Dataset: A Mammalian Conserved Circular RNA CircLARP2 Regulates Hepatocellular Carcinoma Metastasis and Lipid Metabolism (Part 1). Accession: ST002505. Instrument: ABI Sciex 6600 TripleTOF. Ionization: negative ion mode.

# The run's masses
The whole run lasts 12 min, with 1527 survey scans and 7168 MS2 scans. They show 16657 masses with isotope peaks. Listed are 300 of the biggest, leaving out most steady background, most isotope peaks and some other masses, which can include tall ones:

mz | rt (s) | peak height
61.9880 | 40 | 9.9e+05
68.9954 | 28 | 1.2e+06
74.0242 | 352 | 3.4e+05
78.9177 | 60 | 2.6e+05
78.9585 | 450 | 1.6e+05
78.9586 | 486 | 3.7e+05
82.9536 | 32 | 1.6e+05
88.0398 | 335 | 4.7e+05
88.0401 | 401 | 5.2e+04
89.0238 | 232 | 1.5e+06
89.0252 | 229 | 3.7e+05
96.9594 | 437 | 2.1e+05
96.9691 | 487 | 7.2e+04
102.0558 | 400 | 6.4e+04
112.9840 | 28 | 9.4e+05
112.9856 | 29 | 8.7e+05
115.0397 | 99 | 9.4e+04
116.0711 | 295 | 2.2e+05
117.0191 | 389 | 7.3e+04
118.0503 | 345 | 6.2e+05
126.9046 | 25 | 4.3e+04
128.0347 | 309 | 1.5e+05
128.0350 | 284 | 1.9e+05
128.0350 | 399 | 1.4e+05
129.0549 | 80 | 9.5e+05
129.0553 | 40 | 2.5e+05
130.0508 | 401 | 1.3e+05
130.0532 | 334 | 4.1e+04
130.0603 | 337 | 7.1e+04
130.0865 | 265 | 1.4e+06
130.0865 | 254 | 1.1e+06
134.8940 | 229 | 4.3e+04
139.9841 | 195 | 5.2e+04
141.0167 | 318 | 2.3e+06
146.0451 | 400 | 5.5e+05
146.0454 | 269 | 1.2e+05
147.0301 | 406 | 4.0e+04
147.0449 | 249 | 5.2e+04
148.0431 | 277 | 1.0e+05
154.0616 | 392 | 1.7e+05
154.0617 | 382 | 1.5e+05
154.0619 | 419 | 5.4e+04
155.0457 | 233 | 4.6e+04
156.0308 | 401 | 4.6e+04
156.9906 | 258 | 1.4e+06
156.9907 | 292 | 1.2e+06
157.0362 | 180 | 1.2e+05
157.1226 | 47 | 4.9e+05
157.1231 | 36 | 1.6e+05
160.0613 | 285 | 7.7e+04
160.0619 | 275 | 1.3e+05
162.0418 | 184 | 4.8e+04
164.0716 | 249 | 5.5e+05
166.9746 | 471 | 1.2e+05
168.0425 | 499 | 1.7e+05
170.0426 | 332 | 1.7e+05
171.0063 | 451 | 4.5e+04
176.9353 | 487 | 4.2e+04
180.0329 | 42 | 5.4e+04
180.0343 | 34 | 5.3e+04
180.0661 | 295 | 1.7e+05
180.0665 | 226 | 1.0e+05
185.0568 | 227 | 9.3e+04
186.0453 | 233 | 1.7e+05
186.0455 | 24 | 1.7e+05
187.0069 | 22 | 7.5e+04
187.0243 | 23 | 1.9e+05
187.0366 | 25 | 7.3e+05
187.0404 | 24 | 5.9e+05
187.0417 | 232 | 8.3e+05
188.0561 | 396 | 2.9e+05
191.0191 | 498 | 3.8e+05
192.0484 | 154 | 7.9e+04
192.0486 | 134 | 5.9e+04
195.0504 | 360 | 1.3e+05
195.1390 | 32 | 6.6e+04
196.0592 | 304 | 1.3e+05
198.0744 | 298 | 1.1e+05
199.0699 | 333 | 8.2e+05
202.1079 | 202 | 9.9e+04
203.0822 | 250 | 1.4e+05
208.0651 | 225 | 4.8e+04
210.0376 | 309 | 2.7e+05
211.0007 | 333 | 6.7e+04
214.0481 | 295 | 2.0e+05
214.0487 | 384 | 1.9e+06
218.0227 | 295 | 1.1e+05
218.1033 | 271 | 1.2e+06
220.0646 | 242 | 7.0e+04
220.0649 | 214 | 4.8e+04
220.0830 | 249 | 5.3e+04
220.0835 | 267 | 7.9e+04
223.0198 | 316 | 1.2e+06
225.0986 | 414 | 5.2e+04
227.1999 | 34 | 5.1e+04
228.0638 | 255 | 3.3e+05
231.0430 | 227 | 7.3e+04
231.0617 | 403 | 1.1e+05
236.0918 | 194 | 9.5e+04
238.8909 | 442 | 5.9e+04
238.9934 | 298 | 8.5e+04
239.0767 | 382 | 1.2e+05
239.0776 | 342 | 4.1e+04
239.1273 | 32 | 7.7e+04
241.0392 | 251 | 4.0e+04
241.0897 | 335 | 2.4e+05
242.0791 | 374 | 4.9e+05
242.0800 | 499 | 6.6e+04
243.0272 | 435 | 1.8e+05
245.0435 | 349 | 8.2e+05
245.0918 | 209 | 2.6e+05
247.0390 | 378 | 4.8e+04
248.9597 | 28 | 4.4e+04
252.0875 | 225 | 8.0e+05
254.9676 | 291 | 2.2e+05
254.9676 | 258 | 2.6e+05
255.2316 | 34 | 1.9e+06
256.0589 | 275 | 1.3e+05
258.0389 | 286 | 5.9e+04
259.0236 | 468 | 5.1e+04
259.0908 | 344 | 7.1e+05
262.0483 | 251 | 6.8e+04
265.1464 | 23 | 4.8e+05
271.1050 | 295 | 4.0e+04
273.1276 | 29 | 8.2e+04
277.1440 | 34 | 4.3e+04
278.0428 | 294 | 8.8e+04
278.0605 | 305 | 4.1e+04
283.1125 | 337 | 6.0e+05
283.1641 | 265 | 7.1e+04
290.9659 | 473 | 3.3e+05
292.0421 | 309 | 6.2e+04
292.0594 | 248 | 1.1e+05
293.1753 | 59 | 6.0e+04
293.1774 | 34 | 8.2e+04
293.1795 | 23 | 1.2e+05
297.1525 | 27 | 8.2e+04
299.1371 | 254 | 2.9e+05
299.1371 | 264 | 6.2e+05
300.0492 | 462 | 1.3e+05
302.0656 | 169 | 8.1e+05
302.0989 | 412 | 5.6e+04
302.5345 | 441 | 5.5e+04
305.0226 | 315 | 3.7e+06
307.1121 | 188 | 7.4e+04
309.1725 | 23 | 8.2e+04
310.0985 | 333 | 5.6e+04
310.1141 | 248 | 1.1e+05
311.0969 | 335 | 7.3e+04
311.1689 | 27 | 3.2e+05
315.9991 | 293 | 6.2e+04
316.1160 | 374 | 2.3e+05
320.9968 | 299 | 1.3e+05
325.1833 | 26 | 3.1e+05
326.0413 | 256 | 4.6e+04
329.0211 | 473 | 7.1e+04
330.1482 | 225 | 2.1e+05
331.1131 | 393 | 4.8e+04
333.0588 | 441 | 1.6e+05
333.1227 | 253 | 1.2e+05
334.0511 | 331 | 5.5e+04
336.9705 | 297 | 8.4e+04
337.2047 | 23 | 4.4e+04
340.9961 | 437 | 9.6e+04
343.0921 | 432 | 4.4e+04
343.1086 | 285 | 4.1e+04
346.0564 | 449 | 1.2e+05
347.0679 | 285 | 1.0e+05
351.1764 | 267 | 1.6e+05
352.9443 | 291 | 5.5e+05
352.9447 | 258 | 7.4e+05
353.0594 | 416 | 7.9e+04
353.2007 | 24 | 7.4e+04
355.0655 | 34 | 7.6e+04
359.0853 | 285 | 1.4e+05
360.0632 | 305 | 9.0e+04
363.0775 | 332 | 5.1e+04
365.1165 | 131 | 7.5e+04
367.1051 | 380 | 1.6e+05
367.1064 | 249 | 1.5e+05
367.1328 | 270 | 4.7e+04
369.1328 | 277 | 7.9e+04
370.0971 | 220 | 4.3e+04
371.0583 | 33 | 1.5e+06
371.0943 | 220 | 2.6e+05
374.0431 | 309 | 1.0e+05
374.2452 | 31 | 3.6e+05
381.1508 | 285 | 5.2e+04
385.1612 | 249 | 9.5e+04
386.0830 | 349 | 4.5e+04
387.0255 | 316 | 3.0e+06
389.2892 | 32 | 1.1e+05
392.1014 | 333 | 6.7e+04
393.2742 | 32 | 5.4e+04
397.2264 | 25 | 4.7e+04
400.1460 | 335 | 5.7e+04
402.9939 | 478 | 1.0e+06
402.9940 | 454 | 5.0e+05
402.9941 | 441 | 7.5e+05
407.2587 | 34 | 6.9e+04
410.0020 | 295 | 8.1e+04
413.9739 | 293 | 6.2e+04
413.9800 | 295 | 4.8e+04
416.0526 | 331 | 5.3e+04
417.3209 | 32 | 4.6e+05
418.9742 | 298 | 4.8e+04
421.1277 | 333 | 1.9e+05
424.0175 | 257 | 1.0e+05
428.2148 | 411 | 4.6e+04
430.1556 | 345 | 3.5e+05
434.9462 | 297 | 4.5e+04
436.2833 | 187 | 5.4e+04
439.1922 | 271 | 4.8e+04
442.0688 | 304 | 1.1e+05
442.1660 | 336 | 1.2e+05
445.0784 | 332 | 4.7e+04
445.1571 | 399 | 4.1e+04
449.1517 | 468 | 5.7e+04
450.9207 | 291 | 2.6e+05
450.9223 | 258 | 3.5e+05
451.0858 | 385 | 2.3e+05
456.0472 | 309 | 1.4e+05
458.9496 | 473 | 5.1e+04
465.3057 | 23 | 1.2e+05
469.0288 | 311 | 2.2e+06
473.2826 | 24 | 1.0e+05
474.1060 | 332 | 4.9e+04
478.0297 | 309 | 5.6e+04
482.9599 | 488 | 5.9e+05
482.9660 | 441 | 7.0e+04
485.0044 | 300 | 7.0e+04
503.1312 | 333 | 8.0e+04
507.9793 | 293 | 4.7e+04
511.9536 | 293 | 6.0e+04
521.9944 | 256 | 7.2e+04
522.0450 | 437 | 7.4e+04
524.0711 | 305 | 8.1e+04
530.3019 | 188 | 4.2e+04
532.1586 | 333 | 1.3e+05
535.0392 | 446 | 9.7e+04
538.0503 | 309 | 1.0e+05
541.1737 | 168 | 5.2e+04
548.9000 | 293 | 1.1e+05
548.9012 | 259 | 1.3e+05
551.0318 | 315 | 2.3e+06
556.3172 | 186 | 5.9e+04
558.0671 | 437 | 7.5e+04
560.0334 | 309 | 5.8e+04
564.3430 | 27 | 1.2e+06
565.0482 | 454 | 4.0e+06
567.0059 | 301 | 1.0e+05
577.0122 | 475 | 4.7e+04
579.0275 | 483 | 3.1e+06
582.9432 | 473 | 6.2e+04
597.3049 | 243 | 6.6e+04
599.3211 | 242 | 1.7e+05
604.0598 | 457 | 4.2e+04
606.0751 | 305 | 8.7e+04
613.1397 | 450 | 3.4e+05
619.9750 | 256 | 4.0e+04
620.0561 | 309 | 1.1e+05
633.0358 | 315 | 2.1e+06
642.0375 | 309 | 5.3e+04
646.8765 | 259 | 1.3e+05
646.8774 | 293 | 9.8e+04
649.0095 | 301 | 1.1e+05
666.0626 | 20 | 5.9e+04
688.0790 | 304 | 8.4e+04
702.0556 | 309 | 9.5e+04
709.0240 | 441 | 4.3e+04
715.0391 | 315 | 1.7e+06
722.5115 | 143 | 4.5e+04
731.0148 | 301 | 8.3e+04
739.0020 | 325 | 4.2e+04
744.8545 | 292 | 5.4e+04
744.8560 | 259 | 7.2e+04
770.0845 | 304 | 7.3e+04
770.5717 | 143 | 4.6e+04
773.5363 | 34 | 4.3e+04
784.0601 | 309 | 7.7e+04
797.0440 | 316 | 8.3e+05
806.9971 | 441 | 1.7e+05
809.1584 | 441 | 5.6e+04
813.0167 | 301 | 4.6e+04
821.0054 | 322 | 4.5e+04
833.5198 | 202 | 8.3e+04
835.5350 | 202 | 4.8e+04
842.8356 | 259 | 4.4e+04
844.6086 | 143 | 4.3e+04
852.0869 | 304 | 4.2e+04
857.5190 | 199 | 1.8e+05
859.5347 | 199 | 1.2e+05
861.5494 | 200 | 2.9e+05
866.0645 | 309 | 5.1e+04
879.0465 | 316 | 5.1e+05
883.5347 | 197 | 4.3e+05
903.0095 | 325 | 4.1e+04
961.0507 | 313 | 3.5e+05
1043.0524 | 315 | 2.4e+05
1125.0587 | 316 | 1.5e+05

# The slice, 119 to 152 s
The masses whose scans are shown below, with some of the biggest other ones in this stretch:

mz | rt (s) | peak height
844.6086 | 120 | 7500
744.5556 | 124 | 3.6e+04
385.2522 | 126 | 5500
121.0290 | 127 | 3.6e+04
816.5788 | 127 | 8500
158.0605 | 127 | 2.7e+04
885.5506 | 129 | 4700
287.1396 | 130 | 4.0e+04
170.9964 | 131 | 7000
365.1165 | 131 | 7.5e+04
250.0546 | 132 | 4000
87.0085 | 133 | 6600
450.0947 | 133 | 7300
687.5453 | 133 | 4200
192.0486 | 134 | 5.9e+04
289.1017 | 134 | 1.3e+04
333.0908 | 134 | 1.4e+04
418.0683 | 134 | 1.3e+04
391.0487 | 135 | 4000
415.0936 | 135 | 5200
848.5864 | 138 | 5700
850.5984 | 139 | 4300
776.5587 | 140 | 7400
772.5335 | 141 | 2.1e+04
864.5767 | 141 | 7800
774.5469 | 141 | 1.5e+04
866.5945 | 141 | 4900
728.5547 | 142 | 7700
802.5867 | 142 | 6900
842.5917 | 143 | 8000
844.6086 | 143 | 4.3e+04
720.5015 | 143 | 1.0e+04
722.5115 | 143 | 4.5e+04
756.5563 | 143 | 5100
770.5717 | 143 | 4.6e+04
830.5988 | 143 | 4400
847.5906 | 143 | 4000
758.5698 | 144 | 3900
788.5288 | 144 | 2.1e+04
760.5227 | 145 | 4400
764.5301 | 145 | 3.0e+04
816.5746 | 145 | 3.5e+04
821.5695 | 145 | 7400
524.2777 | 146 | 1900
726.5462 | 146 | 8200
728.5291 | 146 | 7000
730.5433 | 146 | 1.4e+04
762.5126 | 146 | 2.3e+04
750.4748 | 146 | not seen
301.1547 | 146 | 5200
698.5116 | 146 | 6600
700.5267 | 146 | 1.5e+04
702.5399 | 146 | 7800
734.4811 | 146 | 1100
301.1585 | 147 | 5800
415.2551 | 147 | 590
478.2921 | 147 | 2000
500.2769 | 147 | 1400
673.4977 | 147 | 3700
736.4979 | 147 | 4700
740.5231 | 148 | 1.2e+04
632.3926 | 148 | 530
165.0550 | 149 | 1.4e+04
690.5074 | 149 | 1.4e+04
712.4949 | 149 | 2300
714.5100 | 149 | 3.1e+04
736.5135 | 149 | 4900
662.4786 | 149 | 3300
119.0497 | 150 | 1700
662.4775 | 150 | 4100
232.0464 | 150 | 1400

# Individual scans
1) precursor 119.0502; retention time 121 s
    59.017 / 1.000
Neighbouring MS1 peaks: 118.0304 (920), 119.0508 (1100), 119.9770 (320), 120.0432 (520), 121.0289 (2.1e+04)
Tentative composition C8H7O-. A better scan would help confirm this. Some main peaks are unassigned, so the spectrum may be mixed.

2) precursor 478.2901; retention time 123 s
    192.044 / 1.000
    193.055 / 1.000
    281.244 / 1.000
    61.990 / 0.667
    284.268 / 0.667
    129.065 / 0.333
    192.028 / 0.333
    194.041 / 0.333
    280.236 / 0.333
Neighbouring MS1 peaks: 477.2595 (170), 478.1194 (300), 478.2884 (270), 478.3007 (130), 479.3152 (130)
Tentative composition C23H45NO7P-. A better scan would help confirm this. The spectrum may be mixed.

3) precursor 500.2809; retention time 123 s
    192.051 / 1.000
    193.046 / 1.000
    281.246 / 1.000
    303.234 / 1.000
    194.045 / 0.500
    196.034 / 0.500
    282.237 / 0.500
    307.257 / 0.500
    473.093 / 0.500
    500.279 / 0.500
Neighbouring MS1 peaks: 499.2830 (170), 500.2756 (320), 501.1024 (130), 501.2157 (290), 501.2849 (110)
Tentative composition C23H44NNaO7P-. Another ion of the same compound would help confirm this. Estimated probability 0.63.
Fragment ions:
- 500.279 = C23H44NNaO7P- (precursor)
- 303.234 = C20H31O2-
- 196.034 = C3H12NNaO5P-

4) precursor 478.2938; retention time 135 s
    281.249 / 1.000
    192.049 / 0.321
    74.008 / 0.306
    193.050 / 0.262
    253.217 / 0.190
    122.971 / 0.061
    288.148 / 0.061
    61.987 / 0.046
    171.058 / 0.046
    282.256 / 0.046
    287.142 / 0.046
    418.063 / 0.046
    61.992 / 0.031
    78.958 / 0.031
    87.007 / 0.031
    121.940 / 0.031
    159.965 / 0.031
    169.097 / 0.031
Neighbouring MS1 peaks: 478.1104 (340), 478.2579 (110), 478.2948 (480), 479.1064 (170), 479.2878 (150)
Ion C23H45NO7P-, likely [M-H]- of C23H46NO7P; structure open. Estimated probability 0.92. Likely class: Glycerophospholipids. A better scan would help confirm this. The spectrum may be mixed.
Fragment ions:
- 287.142 = C14H24O4P-
- 281.249 = C18H33O2-
- 253.217 = C16H29O2-
- 193.050 = C10H9O4-

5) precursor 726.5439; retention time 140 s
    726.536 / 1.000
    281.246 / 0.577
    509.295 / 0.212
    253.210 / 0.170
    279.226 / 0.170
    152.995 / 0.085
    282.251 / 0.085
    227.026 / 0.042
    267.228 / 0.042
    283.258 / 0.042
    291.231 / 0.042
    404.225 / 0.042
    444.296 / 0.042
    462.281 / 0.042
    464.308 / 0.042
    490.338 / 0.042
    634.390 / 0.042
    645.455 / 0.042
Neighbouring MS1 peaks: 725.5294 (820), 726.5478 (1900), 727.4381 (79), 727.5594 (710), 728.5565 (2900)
Ion C41H77NO7P-, likely [M-H]- of C41H78NO7P; structure open. Estimated probability 0.99. Likely class: Glycerophospholipids.
Fragment ions:
- 726.536 = C41H77NO7P- (precursor)
- 291.231 = C19H31O2-
- 281.246 = C18H33O2-
- 152.995 = C3H6O5P-

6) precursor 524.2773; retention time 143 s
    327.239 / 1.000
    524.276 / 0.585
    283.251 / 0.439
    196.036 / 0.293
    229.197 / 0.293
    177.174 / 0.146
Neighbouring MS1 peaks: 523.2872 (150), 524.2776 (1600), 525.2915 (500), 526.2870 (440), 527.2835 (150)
Tentatively the lipid LPE 22:6 (C27H44NO7P, [M-H]-). A better scan would help confirm this. Estimated probability 0.59.
Fragment ions:
- 524.276 = C27H43NO7P- (precursor)
- 229.197 = C17H25-
- 196.036 = C5H11NO5P-

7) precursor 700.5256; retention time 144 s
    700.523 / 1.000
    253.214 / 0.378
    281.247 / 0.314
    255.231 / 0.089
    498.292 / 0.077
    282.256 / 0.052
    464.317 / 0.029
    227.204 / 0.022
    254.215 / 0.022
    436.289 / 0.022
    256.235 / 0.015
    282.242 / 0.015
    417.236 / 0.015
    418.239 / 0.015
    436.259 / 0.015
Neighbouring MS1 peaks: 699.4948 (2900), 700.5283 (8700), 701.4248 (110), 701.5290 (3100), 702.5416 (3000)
Ion formula C39H75NO7P-; adduct and structure open. Estimated probability 0.98. Likely class: Glycerophospholipids. A better scan would help confirm this.
Fragment ions:
- 700.523 = C39H75NO7P- (precursor)
- 464.317 = C23H47NO6P-
- 281.247 = C18H33O2-
- 255.231 = C16H31O2-

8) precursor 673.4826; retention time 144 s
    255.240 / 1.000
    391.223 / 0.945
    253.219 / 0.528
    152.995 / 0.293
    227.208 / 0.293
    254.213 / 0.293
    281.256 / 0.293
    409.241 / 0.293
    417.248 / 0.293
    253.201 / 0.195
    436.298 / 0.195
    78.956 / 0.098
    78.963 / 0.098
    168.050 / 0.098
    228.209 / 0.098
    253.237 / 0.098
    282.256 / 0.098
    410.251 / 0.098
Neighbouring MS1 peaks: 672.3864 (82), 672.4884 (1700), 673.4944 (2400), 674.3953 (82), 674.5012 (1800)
Ion formula C37H70O8P-; adduct and structure open.

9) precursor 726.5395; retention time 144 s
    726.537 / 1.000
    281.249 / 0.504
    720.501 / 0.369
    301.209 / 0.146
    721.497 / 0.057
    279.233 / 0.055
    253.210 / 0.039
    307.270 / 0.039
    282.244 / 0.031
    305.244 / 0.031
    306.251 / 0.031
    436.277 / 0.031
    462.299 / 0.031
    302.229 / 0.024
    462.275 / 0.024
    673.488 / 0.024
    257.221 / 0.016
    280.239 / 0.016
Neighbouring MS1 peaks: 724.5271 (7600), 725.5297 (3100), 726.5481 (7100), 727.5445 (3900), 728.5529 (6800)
Probably PE O-36:3, C41H78NO7P, as [M-H]-. A better scan would help confirm this. Estimated probability 0.88.
Fragment ions:
- 726.537 = C41H77NO7P- (precursor)
- 462.299 = C23H45NO6P-
- 282.244 = C17H32NO2-
- 281.249 = C18H33O2-
- 279.233 = C18H31O2-

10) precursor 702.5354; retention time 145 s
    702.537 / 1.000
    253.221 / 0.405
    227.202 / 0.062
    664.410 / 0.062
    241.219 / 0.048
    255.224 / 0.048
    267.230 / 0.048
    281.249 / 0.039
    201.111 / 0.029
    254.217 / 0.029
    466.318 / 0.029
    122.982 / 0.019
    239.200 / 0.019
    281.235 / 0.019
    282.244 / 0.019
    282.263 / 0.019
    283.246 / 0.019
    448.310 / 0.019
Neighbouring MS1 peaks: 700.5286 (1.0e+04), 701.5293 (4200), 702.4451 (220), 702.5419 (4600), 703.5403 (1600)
Tentative composition C39H75NO7P-. The selected precursor is its M+2 isotope peak.

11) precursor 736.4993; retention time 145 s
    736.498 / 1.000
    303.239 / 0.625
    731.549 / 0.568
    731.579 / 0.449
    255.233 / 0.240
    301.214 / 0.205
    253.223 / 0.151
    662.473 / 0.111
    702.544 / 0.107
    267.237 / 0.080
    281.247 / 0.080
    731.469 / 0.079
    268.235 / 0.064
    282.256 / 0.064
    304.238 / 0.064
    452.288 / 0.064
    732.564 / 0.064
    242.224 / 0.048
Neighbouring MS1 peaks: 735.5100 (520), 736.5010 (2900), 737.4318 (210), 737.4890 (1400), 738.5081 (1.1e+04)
Ion formula C41H71NO8P-; adduct and structure open. A better scan would help confirm this.

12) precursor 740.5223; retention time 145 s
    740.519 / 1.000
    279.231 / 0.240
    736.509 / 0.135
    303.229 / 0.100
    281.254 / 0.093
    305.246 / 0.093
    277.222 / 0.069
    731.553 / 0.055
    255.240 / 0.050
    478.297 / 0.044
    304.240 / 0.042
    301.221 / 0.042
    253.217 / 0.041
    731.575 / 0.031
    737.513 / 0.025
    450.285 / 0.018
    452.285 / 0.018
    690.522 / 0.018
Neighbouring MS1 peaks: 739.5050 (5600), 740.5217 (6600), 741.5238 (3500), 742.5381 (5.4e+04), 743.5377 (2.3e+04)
Ion C41H75NO8P-, likely [M-H]- of C41H76NO8P; structure open.

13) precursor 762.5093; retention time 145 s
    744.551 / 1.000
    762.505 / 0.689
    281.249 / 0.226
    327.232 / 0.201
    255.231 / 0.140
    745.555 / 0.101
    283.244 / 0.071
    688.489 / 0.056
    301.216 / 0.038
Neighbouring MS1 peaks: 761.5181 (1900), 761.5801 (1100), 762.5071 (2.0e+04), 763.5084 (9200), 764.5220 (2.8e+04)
phosphatidylethanolamine; PE 16:0_22:6; C43H74NO8P; [M-H]-. Double-bond positions are not determined.
Fragment ions:
- 762.505 = C43H73NO8P- (precursor)
- 283.244 = C21H31-
- 281.249 = C18H33O2-
- 255.231 = C16H31O2-

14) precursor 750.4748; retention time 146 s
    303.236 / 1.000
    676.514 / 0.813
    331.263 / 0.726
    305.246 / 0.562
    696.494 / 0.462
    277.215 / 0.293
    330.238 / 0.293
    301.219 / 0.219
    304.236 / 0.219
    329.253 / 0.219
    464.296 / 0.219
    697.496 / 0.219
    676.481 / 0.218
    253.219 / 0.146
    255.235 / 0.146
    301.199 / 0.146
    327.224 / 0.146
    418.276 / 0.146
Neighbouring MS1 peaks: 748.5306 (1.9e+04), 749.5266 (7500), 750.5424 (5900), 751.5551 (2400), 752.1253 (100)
Tentative composition C41H69NO9P-.

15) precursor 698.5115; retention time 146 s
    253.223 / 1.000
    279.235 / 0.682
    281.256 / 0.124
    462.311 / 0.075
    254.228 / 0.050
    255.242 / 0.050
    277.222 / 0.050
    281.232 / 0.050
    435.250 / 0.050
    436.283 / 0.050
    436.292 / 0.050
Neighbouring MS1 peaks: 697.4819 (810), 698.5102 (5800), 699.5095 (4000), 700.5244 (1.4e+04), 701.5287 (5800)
Ion formula C39H73NO7P-; adduct and structure open. A better scan would help confirm this.

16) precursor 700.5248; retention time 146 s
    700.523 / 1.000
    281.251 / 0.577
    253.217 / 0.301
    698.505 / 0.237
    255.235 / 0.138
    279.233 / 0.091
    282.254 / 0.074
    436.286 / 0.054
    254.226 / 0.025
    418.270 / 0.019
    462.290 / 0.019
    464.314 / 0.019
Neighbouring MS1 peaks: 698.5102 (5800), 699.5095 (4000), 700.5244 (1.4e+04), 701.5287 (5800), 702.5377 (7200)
Ion formula C39H75NO7P-; adduct and structure open. A better scan would help confirm this.

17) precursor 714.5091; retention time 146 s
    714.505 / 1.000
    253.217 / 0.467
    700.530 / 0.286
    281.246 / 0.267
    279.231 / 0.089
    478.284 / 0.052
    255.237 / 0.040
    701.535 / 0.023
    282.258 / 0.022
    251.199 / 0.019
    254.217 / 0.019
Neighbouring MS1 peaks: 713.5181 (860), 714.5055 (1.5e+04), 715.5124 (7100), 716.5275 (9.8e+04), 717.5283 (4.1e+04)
Ion C39H73NO8P-, likely [M-H]- of C39H74NO8P; structure open. Estimated probability 0.93. Likely class: Glycerophospholipids.
Fragment ions:
- 714.505 = C39H73NO8P- (precursor)
- 281.246 = C18H33O2-
- 279.231 = C18H31O2-
- 253.217 = C16H29O2-
- 251.199 = C16H27O2-

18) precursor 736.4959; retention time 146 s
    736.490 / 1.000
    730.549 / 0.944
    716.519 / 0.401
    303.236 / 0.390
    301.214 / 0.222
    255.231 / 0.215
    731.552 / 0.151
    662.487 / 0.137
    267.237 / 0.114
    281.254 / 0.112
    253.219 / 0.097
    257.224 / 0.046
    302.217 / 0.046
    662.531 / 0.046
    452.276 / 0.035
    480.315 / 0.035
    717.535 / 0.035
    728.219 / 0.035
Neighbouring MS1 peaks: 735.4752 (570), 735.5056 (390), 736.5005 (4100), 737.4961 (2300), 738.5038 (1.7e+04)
[M-H]- of PE 36:5, C41H72NO8P (rule-based lipid annotation).
Fragment ions:
- 736.490 = C41H71NO8P- (precursor)
- 662.487 = C39H69NO5P-
- 255.231 = C16H31O2-
- 253.219 = C16H29O2-

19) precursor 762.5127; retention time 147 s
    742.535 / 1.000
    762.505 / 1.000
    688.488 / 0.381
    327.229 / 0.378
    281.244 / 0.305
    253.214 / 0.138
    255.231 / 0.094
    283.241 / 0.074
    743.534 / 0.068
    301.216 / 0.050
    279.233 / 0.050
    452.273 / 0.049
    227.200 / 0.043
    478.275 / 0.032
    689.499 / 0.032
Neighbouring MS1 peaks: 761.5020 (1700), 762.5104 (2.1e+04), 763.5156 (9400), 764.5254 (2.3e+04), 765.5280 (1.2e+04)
Tentative composition C41H74NNaO8P-. Another ion of the same compound would help confirm this.

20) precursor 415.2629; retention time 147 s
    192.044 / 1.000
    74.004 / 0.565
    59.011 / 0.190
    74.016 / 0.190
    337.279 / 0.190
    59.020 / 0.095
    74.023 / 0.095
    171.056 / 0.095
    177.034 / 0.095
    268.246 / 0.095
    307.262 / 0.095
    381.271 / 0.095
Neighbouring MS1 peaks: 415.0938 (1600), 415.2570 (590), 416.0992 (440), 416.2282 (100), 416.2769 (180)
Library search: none. Formula candidates: C21H39N2O4S- 0.08. Low-mass fragments fit 74.023 C2H4NO2-.

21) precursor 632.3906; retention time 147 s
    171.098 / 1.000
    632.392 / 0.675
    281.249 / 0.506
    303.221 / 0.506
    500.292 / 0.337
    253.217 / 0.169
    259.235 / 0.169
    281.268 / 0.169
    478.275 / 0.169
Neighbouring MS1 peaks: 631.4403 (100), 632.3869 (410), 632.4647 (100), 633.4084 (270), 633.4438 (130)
Ion formula C32H59NO9P-; adduct and structure open. A better scan would help confirm this. Estimated probability 0.91.
Fragment ions:
- 632.392 = C32H59NO9P- (precursor)
- 500.292 = C29H43NO4P-
- 281.249 = C18H33O2-
- 253.217 = C16H29O2-

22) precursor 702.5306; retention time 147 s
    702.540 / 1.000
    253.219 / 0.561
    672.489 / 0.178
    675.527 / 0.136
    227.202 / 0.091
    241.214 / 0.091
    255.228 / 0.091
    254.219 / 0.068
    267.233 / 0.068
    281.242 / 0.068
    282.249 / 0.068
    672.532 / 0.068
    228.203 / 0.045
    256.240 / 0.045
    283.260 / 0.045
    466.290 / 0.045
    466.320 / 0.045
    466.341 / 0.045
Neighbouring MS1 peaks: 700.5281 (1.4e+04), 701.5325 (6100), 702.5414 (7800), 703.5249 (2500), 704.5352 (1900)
Tentative composition C39H75NO7P-. The selected precursor is its M+2 isotope peak. Estimated probability 0.53.

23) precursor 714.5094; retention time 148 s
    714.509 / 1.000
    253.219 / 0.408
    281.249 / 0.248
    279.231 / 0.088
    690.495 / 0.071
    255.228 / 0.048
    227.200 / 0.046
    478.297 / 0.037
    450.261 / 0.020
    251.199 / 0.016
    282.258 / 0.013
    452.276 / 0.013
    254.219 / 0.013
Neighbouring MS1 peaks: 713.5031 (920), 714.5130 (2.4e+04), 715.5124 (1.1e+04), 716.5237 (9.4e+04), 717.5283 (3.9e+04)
Ion formula C39H73NO8P-; adduct and structure open. Estimated probability 1.00.
Fragment ions:
- 714.509 = C39H73NO8P- (precursor)
- 478.297 = C23H45NO7P-
- 450.261 = C21H41NO7P-
- 281.249 = C18H33O2-
- 279.231 = C18H31O2-
- 253.219 = C16H29O2-
- 227.200 = C14H27O2-

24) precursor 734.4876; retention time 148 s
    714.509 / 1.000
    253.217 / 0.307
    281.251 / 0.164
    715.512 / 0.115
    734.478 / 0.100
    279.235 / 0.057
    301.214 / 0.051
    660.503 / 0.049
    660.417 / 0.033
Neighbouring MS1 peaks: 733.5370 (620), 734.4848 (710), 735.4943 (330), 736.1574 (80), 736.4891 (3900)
Tentative composition C39H74ClNO7P-. Another ion of the same compound would help confirm this. Some main peaks are unassigned, so the spectrum may be mixed.

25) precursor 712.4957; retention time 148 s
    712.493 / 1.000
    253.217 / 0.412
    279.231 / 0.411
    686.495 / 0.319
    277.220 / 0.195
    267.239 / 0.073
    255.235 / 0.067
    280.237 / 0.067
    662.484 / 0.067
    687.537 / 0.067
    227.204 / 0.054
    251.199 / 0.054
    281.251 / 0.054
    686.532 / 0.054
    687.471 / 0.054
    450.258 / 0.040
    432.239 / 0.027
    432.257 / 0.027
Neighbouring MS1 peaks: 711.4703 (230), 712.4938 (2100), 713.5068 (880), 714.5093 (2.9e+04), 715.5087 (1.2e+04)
[M-H]- of PE 16:1_18:2, C39H72NO8P (rule-based lipid annotation).
Fragment ions:
- 712.493 = C39H71NO8P- (precursor)
- 279.231 = C18H31O2-
- 253.217 = C16H29O2-
- 251.199 = C16H27O2-

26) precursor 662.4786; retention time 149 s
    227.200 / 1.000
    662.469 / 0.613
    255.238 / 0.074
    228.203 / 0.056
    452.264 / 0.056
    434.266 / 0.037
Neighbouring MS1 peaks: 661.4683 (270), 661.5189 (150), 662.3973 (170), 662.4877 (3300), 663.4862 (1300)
Ion C35H69NO8P-, likely [M-H]- of C35H70NO8P; structure open. Estimated probability 0.96. Likely class: Glycerophospholipids.
Fragment ions:
- 662.469 = C35H69NO8P- (precursor)
- 227.200 = C14H27O2-

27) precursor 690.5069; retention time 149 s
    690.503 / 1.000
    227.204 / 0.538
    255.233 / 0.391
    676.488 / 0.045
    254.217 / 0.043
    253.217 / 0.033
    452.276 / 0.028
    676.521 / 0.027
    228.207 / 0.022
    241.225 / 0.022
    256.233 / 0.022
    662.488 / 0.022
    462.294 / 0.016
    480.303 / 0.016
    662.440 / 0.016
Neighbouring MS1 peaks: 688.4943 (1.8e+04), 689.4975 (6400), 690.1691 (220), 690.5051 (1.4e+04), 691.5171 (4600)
Ion formula C37H73NO8P-; adduct and structure open.

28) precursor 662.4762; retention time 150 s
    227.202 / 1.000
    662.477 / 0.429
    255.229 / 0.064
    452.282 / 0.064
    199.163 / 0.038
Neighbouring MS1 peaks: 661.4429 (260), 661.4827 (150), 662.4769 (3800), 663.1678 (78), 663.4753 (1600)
Ion C35H69NO8P-, likely [M-H]- of C35H70NO8P; structure open. Estimated probability 0.96. Likely class: Glycerophospholipids.
Fragment ions:
- 662.477 = C35H69NO8P- (precursor)
- 452.282 = C21H43NO7P-
- 227.202 = C14H27O2-

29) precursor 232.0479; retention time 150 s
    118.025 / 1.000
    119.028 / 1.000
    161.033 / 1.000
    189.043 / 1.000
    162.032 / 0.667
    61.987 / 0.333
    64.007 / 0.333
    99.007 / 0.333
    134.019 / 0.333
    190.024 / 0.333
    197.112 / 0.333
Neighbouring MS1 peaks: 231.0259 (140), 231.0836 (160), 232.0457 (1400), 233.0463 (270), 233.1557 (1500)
Tentative composition C9H6N5O3-. Estimated probability 0.74.
Fragment ions:
- 189.043 = C8H5N4O2-
- 162.032 = C7H4N3O2-

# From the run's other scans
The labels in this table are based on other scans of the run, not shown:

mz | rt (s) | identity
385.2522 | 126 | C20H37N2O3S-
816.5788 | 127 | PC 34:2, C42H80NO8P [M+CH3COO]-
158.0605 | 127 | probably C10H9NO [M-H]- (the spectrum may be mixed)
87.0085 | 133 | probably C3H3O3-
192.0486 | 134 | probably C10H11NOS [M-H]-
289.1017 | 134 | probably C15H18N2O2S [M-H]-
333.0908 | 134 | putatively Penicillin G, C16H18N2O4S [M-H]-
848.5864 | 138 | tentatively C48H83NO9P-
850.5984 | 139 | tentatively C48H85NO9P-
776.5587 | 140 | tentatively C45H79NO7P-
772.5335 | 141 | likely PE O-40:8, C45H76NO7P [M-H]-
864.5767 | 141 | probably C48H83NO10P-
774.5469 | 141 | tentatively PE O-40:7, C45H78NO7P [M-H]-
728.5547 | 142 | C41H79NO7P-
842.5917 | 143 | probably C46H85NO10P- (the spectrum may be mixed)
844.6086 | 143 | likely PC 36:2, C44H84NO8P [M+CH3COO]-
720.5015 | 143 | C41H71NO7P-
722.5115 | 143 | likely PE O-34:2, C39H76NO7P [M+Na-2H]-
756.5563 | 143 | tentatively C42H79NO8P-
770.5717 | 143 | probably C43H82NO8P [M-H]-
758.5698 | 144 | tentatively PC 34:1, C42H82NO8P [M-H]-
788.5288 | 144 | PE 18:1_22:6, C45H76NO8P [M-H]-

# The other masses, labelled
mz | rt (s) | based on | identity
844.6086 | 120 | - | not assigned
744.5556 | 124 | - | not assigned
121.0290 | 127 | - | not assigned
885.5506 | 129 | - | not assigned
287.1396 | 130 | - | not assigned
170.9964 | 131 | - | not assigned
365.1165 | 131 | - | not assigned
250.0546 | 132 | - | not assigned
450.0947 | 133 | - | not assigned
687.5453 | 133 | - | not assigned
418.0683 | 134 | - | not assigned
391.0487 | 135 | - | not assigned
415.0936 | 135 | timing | probably [M-H+CH3COONa]- of the molecule that gives 333.0908 (putatively Penicillin G)
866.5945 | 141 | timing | probably [M-H+CH3COONa]- of the molecule that gives 844.6086 (likely PC 36:2)
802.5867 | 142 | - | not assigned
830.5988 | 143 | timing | probably [M+HCOO]- of the molecule that gives 844.6086 (likely PC 36:2)
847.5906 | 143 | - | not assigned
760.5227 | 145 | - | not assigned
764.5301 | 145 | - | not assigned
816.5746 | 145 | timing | probably [M+HCOO]- of the molecule that gives 770.5717 (C43H82NO8P)
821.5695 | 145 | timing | probably [M+NO3]- of the molecule that gives 758.5698 (tentatively PC 34:1)
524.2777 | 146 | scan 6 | tentatively LPE 22:6, C27H44NO7P [M-H]-
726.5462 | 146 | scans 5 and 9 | likely PE O-36:3, C41H78NO7P [M-H]-
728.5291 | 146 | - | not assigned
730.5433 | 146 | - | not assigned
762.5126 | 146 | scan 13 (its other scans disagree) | PE 16:0_22:6, C43H74NO8P [M-H]-
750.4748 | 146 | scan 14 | tentatively C41H69NO9P- (not in the survey scan, so doubtful)
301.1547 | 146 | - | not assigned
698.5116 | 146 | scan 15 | probably C39H73NO7P-
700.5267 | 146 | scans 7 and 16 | probably C39H75NO7P-
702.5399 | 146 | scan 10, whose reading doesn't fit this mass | not assigned
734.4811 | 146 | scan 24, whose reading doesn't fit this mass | not assigned
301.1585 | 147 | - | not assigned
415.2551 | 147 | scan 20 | not assigned
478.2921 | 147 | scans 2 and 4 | probably C23H46NO7P [M-H]- (the spectrum may be mixed)
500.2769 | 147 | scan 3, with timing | probably [M+Na-2H]- of the molecule that gives 478.2921 (C23H46NO7P)
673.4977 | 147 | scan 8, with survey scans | probably an isotope peak of 672.4957, and not the ion that its scan alone suggests
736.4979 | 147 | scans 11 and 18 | PE 36:5, C41H72NO8P [M-H]-
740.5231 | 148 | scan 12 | probably C41H76NO8P [M-H]-
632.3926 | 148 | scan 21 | probably C32H59NO9P-
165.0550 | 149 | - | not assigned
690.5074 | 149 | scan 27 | probably C37H73NO8P-, which with 736.5135 fits [M-H]- of C37H74NO8P
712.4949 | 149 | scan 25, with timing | PE 16:1_18:2, C39H72NO8P [M-H]-, though it may just be [M+Na-2H]- of the molecule that gives 690.5074 (C37H74NO8P)
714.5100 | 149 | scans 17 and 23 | probably C39H74NO8P [M-H]-
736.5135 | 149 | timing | probably [M+HCOO]- of the molecule that gives 690.5074 (C37H74NO8P)
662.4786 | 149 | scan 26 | probably C35H70NO8P [M-H]-
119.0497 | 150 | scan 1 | tentatively C8H7O- (the spectrum may be mixed)
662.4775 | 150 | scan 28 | probably C35H70NO8P [M-H]-
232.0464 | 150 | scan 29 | tentatively C9H6N5O3-

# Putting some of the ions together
- At 134 s, 2 masses probably come from one molecule, putatively Penicillin G (C16H18N2O4S): 333.0908 [M-H]- and 415.0936 [M-H+CH3COONa]-.
- At 143 s, 3 masses probably come from one molecule, likely PC 36:2 (C44H84NO8P): 844.6086 [M+CH3COO]-, 830.5988 [M+HCOO]- and 866.5945 [M-H+CH3COONa]-.
- At 143 s, 2 masses probably come from one molecule, C43H82NO8P: 770.5717 [M-H]- and 816.5746 [M+HCOO]-.
- At 144 s, 2 masses probably come from one molecule, tentatively PC 34:1 (C42H82NO8P): 758.5698 [M-H]- and 821.5695 [M+NO3]-.
- At 147 s, 2 masses probably come from one molecule, C23H46NO7P: 478.2921 [M-H]- and 500.2769 [M+Na-2H]-.
- At 149 s, 2 masses probably come from one molecule, C37H74NO8P: 690.5074 [M-H]- and 736.5135 [M+HCOO]-.